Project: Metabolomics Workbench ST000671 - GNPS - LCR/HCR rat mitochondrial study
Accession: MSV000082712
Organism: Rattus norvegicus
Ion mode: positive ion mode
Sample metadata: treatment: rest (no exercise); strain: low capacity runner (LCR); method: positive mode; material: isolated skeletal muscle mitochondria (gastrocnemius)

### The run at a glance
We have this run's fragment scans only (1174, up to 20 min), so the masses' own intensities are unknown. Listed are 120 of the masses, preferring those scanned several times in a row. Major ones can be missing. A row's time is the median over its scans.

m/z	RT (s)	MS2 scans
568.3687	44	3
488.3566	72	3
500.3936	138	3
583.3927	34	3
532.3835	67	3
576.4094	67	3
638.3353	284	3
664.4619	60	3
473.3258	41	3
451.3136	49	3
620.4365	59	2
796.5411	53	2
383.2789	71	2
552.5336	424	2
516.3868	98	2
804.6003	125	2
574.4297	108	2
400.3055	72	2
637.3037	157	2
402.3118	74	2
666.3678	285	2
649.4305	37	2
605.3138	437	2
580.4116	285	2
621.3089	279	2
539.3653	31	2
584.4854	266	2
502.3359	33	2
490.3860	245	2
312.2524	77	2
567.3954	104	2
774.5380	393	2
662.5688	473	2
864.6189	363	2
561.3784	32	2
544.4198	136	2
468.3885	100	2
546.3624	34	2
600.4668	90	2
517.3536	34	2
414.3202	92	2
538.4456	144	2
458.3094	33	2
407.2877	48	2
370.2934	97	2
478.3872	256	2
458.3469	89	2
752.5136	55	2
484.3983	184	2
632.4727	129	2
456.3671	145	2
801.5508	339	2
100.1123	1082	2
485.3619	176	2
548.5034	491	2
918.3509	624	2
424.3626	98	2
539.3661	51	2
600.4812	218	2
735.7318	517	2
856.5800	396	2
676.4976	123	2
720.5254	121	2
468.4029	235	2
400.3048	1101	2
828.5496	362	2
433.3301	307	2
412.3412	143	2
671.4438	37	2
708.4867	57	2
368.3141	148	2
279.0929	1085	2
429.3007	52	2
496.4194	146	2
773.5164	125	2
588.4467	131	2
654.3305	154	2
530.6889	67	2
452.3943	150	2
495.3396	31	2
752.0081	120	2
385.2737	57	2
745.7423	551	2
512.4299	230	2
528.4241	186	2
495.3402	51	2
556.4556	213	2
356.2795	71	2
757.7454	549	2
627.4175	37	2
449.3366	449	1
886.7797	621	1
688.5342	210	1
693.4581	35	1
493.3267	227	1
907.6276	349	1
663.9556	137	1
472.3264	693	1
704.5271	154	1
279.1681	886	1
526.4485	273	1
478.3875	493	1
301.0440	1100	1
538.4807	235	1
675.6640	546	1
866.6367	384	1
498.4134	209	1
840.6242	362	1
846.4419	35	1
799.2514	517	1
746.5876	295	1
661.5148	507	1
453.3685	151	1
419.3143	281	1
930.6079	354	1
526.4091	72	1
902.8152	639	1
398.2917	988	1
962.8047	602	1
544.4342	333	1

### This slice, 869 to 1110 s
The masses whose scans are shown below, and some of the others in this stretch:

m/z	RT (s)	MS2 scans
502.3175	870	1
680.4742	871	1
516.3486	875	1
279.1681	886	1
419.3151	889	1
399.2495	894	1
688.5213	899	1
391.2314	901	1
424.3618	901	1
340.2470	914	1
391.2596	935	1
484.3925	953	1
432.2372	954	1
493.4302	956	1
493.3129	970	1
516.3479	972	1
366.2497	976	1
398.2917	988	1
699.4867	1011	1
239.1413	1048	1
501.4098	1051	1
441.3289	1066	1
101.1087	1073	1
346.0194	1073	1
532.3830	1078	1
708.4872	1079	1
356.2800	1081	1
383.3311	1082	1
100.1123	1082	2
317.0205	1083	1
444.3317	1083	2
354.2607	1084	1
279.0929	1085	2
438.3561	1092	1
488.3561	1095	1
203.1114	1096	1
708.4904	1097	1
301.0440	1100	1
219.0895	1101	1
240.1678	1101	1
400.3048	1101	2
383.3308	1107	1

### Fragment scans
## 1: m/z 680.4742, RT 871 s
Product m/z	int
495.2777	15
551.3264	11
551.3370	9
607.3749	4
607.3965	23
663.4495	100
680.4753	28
Best ion formula, uncertain: C42H67NO4P+. This scan alone may not settle the call.

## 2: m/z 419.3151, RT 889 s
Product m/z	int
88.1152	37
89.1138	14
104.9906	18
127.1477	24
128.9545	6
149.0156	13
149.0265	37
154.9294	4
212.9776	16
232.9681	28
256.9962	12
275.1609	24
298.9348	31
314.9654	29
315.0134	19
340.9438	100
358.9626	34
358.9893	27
Best ion formula, uncertain: C26H43O4+. This spectrum alone may not be enough to confirm it.

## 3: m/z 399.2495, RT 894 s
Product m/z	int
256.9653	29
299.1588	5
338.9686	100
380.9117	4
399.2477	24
Best ion formula, uncertain: C18H40O7P+. Some main peaks are unassigned, so the spectrum may be mixed.

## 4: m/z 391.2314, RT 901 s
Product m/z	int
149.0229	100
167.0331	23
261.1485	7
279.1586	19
Best ion formula, uncertain: C19H35O8+. This spectrum alone may not be enough to confirm it.
Fragment ions: 279.1586: C16H23O4+; 261.1485: C16H21O3+; 167.0331: C8H7O4+; 149.0229: C8H5O3+

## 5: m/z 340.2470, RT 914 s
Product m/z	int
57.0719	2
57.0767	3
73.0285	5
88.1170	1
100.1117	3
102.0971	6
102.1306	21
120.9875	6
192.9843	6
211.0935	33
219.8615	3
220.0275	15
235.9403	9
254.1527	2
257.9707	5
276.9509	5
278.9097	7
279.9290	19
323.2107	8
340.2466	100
By mass alone: 100.1117 C6H14N+, 73.0285 C3H5O2+. Formula: undetermined. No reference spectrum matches.

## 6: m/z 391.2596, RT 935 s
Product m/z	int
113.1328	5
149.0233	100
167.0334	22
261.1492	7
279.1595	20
By mass alone: 113.1328 C8H17+. Tentative formulas, best first: C22H35N2O4+ 0.16. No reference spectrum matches.

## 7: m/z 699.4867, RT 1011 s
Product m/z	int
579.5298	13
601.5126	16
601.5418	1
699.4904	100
Best ion formula, uncertain: C37H73NaO8P+.

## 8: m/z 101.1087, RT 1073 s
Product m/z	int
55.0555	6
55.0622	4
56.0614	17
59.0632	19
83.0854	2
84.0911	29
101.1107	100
Precursor loses C3H6 to 59.0632. Formula: undetermined. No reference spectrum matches.

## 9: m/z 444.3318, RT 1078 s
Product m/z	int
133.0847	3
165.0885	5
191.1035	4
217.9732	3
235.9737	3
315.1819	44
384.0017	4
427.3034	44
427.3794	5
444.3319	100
Ion formula C24H46NO6+; adduct and structure open. This scan alone may not settle the call.

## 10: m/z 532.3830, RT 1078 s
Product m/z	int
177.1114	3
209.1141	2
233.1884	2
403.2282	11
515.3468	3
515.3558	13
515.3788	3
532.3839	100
Best ion formula, uncertain: C28H54NO8+. This spectrum alone may not be enough to confirm it.

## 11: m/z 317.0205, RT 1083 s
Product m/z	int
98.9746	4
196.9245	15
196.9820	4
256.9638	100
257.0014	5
Reads as inorganic or metal-containing ion.

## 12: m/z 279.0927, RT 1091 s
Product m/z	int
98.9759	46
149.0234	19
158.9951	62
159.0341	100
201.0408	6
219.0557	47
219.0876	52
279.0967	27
Reads as metal adduct ion.

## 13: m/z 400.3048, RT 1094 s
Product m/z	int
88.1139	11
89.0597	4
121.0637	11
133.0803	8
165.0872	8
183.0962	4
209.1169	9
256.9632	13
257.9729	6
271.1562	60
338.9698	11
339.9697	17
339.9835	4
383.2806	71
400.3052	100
Ion formula C22H42NO5+; adduct and structure open. This scan alone may not settle the call.

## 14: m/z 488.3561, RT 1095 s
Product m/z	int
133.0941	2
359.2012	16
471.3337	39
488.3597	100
[M+NH4]+ of C26H46O7, probably CC(C)(C)CC(C)(C)c1ccc(OCCOCCOCCOCCOCCOCCO)cc1. This scan alone may not settle the call.
Structure candidates for C26H46O7 [M+NH4]+, most likely first: CC(C)(C)CC(C)(C)c1ccc(OCCOCCOCCOCCOCCOCCO)cc1 (0.73); something else (0.27)
Fragment ions: 488.3597: precursor; 471.3337: C26H47O7+ (loss of NH3)

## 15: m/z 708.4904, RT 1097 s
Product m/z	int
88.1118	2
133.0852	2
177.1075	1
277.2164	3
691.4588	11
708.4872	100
Ion C36H70NO12+, likely [M+NH4]+ of C36H66O12; structure open.

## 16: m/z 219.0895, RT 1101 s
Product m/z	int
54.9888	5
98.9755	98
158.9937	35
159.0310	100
Reads as metal adduct ion.

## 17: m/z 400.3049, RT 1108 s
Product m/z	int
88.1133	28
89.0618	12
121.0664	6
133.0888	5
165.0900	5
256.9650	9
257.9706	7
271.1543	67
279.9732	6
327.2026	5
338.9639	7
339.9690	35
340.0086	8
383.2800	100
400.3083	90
[M+NH4]+ of C22H38O5; best candidate, uncertain: Triton X-45(n=4), CC(C)(C)CC(C)(C)c1ccc(OCCOCCOCCOCCO)cc1. This scan alone may not settle the call.
Structure candidates for C22H38O5 [M+NH4]+, most likely first: Triton X-45(n=4), CC(C)(C)CC(C)(C)c1ccc(OCCOCCOCCOCCO)cc1 (0.57); something else (0.43)
Fragment ions: 400.3083: precursor; 383.2800: C22H39O5+ (loss of NH3); 271.1543: C14H23O5+

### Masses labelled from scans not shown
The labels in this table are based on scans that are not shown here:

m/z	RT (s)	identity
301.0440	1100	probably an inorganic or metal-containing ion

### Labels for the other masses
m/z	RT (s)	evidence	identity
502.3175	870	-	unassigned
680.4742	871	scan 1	tentatively C42H67NO4P+
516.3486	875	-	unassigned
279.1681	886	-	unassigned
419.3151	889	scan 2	tentatively C26H43O4+
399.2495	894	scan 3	tentatively C18H40O7P+ (the spectrum may be mixed)
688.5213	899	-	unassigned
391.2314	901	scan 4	tentatively C19H35O8+
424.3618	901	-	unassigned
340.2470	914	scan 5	unassigned
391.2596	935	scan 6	unassigned
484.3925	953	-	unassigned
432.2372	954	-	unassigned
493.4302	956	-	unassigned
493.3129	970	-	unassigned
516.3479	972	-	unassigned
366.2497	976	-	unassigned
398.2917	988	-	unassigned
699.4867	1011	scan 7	tentatively C37H73NaO8P+
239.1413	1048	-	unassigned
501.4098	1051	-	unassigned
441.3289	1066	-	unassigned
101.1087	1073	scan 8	unassigned
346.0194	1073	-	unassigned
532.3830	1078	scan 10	tentatively C28H54NO8+
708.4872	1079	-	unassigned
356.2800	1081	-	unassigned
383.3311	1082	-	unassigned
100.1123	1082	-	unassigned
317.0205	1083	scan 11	probably an inorganic or metal-containing ion
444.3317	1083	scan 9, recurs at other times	probably C24H46NO6+ (perhaps background, or a peak's tail)
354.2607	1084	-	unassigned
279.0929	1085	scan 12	probably a metal adduct ion
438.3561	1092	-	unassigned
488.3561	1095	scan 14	likely CC(C)(C)CC(C)(C)c1ccc(OCCOCCOCCOCCOCCOCCO)cc1, C26H46O7 [M+NH4]+, usually a lab contaminant
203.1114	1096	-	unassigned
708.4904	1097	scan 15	probably C36H66O12 [M+NH4]+
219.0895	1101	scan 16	probably a metal adduct ion
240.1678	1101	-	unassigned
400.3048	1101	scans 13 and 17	tentatively Triton X-45(n=4), C22H38O5 [M+NH4]+, usually a lab contaminant
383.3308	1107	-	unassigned